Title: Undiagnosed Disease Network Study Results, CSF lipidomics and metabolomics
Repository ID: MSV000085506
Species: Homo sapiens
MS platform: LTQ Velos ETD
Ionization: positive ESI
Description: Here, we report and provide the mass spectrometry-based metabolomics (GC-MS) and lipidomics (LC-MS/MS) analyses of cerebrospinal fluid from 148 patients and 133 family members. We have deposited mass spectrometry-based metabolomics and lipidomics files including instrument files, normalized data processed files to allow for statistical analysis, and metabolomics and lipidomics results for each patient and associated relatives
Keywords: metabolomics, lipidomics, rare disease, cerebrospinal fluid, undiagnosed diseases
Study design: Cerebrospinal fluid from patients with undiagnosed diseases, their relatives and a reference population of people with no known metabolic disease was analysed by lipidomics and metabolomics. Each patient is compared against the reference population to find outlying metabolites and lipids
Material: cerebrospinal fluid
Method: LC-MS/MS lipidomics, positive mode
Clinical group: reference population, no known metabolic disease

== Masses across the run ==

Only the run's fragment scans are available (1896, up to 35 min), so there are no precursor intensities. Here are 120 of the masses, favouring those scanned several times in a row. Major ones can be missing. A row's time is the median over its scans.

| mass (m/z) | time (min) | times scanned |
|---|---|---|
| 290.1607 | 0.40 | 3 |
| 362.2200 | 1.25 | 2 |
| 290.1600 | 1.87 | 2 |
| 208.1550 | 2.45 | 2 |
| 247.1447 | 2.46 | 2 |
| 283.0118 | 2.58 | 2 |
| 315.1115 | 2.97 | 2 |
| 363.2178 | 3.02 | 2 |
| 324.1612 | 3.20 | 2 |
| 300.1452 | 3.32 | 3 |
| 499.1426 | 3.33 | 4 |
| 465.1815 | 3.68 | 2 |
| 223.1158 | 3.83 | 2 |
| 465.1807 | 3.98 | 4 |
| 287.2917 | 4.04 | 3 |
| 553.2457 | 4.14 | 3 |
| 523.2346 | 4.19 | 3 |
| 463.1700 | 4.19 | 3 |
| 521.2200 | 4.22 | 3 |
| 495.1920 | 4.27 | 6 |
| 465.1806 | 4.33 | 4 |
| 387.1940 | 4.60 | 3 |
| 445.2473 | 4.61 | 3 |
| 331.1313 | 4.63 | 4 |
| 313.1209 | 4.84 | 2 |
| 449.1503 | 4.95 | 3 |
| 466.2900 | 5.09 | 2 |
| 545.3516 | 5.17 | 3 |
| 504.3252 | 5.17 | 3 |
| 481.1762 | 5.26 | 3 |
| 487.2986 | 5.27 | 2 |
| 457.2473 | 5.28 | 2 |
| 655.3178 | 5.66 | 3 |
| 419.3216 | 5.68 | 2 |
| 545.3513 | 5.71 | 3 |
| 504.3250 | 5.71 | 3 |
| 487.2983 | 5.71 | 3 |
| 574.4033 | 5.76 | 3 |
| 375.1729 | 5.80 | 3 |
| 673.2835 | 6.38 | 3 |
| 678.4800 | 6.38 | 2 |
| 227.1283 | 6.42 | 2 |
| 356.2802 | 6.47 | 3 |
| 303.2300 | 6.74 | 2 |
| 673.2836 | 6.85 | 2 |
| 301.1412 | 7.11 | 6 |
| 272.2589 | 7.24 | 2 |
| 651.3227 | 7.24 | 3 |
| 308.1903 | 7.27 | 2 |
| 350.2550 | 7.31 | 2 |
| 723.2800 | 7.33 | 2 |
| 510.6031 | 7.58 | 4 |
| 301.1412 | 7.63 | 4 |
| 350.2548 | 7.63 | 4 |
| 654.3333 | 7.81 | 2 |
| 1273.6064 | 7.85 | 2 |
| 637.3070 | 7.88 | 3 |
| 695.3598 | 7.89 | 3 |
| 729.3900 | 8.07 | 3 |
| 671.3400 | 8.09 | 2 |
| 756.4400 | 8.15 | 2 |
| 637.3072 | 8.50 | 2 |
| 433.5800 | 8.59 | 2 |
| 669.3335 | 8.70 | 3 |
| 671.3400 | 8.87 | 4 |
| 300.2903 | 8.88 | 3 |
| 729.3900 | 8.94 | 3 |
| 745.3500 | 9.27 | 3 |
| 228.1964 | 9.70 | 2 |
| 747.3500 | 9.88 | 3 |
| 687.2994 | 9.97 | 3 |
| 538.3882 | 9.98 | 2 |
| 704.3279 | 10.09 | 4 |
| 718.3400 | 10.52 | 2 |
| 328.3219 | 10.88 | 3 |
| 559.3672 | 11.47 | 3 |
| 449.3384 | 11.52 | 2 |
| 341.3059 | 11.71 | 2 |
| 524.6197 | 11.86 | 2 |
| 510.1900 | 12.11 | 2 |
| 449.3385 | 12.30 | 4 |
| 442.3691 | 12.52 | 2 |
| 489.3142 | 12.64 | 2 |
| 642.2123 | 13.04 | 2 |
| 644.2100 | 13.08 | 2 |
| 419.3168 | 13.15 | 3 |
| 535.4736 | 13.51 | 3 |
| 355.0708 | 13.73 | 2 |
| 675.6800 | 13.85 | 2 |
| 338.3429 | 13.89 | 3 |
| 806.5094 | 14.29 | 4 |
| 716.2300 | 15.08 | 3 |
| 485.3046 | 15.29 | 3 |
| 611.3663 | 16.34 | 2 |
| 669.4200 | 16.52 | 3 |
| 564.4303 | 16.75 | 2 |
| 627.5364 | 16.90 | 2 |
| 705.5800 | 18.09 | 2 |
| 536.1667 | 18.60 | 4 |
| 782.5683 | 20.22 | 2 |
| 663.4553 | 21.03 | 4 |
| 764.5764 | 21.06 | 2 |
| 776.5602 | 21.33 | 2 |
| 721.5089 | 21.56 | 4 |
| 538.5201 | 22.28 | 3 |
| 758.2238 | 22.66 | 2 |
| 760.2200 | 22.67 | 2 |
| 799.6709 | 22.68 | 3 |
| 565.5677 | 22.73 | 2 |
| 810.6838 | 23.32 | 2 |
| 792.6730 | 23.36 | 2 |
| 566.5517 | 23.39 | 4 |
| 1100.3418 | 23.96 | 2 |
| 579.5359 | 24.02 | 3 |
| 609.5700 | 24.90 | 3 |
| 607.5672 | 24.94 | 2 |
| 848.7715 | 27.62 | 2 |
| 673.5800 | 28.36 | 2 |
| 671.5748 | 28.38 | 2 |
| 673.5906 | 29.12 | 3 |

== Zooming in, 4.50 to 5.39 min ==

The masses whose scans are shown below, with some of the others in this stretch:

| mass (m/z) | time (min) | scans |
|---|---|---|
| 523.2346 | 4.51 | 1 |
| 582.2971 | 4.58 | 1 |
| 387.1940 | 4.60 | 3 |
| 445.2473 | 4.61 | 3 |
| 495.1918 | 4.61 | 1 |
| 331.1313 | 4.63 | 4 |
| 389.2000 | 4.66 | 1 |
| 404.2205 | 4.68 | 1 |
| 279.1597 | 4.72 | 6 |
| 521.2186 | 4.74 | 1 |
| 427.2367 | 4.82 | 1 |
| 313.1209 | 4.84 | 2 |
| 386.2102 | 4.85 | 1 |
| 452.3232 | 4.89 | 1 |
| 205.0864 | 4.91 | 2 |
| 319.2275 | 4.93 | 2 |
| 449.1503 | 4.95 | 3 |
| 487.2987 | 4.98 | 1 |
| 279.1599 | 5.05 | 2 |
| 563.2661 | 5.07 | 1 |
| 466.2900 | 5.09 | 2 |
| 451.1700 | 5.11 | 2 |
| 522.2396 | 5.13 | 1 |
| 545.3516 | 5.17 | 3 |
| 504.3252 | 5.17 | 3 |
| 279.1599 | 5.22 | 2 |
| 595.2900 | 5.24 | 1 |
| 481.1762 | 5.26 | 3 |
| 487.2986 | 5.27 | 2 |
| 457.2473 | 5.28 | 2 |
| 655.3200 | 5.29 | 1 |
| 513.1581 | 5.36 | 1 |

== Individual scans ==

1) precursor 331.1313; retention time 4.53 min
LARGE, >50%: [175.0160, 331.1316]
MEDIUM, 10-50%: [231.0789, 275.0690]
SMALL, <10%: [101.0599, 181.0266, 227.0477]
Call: Ion formula probably C15H24O6P+. Confidence 0.50.
Peaks:
- 101.0599 C5H9O2+
- 175.0160 C6H8O4P+ loss of C9H16O2
- 227.0477 C10H12O4P+ loss of C5H12O2
- 231.0789 C10H16O4P+ loss of C5H8O2
- 275.0690 C11H16O6P+ loss of C4H8
- 331.1316 C15H24O6P+ (precursor)
Ranked candidates for C15H23O6P [M+H]+:
- CCCCOP(=O)(OCC1(CO)COC1)Oc1ccccc1 (in silico): 15%
- not listed: 85%

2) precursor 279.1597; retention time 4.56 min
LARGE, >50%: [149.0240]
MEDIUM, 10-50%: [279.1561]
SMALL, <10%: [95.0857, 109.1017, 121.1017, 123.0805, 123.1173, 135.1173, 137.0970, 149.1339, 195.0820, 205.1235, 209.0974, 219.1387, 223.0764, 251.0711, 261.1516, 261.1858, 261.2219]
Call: C16H23O4+; most likely C16H22O4 as [M+H]+. No structure assigned. Confidence 0.95. Class: Benzene and substituted derivatives.
Peaks:
- 95.0857 C7H11+ loss of C9H12O4
- 109.1017 C8H13+ loss of C8H10O4
- 149.0240 C8H5O3+ loss of C8H18O

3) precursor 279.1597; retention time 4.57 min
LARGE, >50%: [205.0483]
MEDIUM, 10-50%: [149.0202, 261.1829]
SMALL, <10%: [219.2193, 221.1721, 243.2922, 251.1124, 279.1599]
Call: The ion is C16H23O4+. This scan alone may not settle the call. Much of the strong signal is not assigned to this ion.

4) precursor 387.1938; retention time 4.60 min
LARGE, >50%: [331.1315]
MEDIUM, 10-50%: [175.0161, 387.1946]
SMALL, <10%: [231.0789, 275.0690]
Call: Ion formula probably C22H23N6O+. This ion alone may not settle the call. Confidence 0.68.
Peaks:
- 331.1315 C18H15N6O+ loss of C4H8
- 387.1946 C22H23N6O+ (precursor)

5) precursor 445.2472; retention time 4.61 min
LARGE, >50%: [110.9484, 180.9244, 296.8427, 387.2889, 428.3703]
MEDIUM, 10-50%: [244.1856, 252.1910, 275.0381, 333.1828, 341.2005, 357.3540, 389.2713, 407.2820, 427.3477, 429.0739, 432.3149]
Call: Ion formula probably C24H29N8O+. This ion alone may not settle the call. Much of the strong signal is not assigned to this ion.

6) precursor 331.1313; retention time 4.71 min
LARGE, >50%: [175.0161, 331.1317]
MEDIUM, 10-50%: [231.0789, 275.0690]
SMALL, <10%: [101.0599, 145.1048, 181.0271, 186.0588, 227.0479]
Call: Ion formula probably C15H24O6P+. Confidence 0.50.
Peaks:
- 101.0599 C5H9O2+
- 175.0161 C6H8O4P+ loss of C9H16O2
- 227.0479 C10H12O4P+ loss of C5H12O2
- 231.0789 C10H16O4P+ loss of C5H8O2
- 275.0690 C11H16O6P+ loss of C4H8
- 331.1317 C15H24O6P+ (precursor)
Ranked candidates for C15H23O6P [M+H]+:
- CCCCOP(=O)(OCC1(CO)COC1)Oc1ccccc1 (in silico): 15%
- not listed: 85%

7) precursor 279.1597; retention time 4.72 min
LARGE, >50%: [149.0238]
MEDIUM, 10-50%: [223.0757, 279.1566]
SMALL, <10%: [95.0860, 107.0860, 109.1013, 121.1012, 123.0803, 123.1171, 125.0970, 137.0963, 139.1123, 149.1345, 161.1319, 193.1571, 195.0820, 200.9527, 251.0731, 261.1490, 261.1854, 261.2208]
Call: C16H23O4+; most likely C16H22O4 as [M+H]+. No structure assigned. Confidence 0.94. Class: Benzene and substituted derivatives.
Peaks:
- 109.1013 C8H13+ loss of C8H10O4
- 137.0963 C9H13O+ loss of C7H10O3
- 149.0238 C8H5O3+ loss of C8H18O
- 279.1566 C16H23O4+ (precursor)

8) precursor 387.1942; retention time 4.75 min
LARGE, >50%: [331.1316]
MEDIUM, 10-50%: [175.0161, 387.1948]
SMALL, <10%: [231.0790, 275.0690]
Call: Mass differences fit C4H8 to 331.1316. Formula candidates: C19H32O6P+, score 0.46. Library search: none.

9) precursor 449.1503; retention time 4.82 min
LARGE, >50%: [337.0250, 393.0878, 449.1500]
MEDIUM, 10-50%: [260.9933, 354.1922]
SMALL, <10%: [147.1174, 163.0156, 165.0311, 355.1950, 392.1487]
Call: Mass differences fit C4H8 to 393.0878. By mass alone: 147.1174 C11H15+. Formula: undetermined. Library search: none.

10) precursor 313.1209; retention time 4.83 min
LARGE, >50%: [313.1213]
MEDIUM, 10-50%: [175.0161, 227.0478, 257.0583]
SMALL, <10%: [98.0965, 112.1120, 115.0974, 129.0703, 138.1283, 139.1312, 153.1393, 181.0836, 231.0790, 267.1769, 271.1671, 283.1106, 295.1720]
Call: Mass differences fit C4H8 to 257.0583. By mass alone: 153.1393 C9H17N2+, 138.1283 C9H16N+, 98.0965 C6H12N+. Formula: undetermined. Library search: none.

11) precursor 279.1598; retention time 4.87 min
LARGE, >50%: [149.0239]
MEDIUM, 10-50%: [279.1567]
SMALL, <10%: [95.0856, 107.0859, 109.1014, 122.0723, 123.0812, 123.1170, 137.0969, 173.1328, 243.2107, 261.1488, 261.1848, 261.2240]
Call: C16H23O4+; most likely C16H22O4 as [M+H]+. No structure assigned. Confidence 0.96. Class: Benzene and substituted derivatives.
Peaks:
- 109.1014 C8H13+ loss of C8H10O4
- 123.0812 C8H11O+ loss of C8H12O3
- 149.0239 C8H5O3+ loss of C8H18O
- 279.1567 C16H23O4+ (precursor)

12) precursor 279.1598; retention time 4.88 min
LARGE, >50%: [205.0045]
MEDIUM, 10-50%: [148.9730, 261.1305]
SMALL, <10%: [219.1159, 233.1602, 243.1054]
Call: The ion is C16H23O4+. This scan alone may not settle the call. Much of the strong signal is not assigned to this ion.

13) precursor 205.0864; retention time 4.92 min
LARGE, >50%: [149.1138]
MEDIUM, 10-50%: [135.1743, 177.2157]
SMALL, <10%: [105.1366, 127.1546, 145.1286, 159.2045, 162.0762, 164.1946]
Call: Ion formula probably C12H13O3+. This scan alone may not settle the call. Much of the strong signal is not assigned to this ion.

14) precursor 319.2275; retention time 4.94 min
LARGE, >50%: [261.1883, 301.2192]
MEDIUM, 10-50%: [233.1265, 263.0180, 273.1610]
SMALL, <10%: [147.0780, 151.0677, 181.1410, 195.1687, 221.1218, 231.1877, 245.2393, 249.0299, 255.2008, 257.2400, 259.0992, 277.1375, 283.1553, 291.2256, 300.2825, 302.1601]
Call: Ion formula probably C20H31O3+. Much of the strong signal is not assigned to this ion.

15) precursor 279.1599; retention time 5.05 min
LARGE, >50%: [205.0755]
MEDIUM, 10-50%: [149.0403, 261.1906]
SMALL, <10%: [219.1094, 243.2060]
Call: The ion is C16H23O4+. This scan alone may not settle the call. Much of the strong signal is not assigned to this ion.

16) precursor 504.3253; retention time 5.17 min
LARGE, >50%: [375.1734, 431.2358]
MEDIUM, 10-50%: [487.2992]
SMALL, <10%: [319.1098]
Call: Ion formula probably C29H47NO4P+. Confidence 0.59.
Peaks:
- 319.1098 C17H20O4P+ loss of C12H27N
- 375.1734 C21H28O4P+ loss of C8H19N
- 431.2358 C25H36O4P+ loss of C4H11N
- 487.2992 C29H44O4P+ loss of NH3
Ranked candidates for C29H43O4P [M+NH4]+:
- CC(C)(C)c1cc2c(c(C(C)(C)C)c1)OP(=O)(O)Oc1c(cc(C(C)(C)C)cc1C(C)(C)C)C2: 47%
- not listed: 53%

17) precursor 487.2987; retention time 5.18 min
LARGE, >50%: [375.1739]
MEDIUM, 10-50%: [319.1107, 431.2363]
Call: The ion is C29H44O4P+.

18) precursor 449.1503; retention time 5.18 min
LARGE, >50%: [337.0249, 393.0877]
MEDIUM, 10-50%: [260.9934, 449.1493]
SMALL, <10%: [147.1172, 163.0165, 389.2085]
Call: Mass differences fit C4H8 to 393.0877. Formula candidates: C20H25N4O6S+, score 0.16. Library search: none.

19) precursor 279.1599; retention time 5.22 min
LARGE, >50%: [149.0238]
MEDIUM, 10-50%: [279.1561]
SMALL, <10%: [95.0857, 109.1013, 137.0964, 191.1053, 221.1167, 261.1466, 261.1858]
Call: Tentatively Dibutyl phthalate, CCCCOC(=O)c1ccccc1C(=O)OCCCC or a related isomer (C16H22O4, [M+H]+). Confidence 0.51. Class: Benzene and substituted derivatives.
Peaks:
- 137.0964 C9H13O+ loss of C7H10O3
- 149.0238 C8H5O3+ loss of C8H18O

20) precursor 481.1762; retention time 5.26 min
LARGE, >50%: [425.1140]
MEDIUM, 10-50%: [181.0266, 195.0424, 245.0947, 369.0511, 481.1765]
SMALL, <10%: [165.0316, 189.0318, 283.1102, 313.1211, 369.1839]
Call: Mass differences fit C4H8 to 425.1140. Formula candidates: C20H35O9P2+, score 0.38; C25H31NaO6P+, score 0.18. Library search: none.

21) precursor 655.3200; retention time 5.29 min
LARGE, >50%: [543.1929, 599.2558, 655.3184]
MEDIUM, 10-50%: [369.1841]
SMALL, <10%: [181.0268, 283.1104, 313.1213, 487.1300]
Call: Mass differences fit C4H8 to 599.2558. Formula candidates: C40H48O6P+, score 0.19. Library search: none.

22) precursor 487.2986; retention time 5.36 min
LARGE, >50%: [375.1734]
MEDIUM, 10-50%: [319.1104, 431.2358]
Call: [M+H]+ of C29H43O4P; best candidate, uncertain: CC(C)(C)c1cc2c(c(C(C)(C)C)c1)OP(=O)(O)Oc1c(cc(C(C)(C)C)cc1C(C)(C)C)C2. Confidence 0.54. Class: Organic phosphoric acids and derivatives.
Peaks:
- 319.1104 C17H20O4P+ loss of C12H24
- 375.1734 C21H28O4P+ loss of C8H16
- 431.2358 C25H36O4P+ loss of C4H8
Ranked candidates for C29H43O4P [M+H]+:
- CC(C)(C)c1cc2c(c(C(C)(C)C)c1)OP(=O)(O)Oc1c(cc(C(C)(C)C)cc1C(C)(C)C)C2: 54%
- CC(C)(C)c1ccc2c(C(C)(C)C)c1Cc1c(C(C)(C)C)ccc(c1C(C)(C)C)OP(=O)(O)O2: 4%
- COP1(=O)Oc2c(cc(C(C)(C)C)cc2C(C)(C)C)-c2cc(C(C)(C)C)cc(C(C)(C)C)c2O1: 4%
- CC(C)(C)c1cc2c(c(C(C)(C)C)c1)Cc1c(cc(C(C)(C)C)cc1C(C)(C)C)OP(=O)(O)O2: 4%
- not listed: 34%

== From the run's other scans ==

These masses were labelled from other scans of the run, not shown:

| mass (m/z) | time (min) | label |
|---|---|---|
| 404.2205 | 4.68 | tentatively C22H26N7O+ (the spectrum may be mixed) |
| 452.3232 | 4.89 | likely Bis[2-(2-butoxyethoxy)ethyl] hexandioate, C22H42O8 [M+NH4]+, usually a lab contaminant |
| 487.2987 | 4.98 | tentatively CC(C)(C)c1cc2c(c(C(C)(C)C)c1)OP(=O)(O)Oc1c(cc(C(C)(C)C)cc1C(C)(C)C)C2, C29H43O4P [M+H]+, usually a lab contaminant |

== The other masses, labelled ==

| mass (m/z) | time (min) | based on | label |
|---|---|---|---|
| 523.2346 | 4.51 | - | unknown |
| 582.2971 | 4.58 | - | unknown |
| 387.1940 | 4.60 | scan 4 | tentatively C22H23N6O+ |
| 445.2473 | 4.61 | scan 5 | tentatively C24H29N8O+ (the spectrum may be mixed) |
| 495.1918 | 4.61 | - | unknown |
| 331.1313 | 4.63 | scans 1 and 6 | tentatively C15H24O6P+ |
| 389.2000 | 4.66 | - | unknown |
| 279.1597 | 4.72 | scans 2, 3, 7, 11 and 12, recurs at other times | probably C16H22O4 [M+H]+ (perhaps background, or a peak's tail) |
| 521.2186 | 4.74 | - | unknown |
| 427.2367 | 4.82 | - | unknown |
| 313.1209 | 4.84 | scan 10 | unknown |
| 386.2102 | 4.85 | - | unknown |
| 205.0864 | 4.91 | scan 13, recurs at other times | tentatively C12H13O3+ (the spectrum may be mixed) (perhaps background, or a peak's tail) |
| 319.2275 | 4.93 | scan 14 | tentatively C20H31O3+ (the spectrum may be mixed) |
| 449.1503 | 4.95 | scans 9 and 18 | unknown |
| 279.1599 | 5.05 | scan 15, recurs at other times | probably C16H23O4+ (the spectrum may be mixed) (perhaps background, or a peak's tail) |
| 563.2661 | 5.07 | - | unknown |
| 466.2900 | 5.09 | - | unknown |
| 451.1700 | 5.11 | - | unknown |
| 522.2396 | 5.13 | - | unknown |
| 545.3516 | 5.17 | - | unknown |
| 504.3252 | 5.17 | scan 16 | tentatively C29H47NO4P+ |
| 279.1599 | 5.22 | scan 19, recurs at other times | tentatively Dibutyl phthalate or an isomer, C16H22O4 [M+H]+, usually a lab contaminant (perhaps background, or a peak's tail) |
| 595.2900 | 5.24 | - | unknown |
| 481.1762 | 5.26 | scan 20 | unknown |
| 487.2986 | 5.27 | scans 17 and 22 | tentatively CC(C)(C)c1cc2c(c(C(C)(C)C)c1)OP(=O)(O)Oc1c(cc(C(C)(C)C)cc1C(C)(C)C)C2, C29H43O4P [M+H]+, usually a lab contaminant |
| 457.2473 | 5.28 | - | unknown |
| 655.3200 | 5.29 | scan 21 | unknown |
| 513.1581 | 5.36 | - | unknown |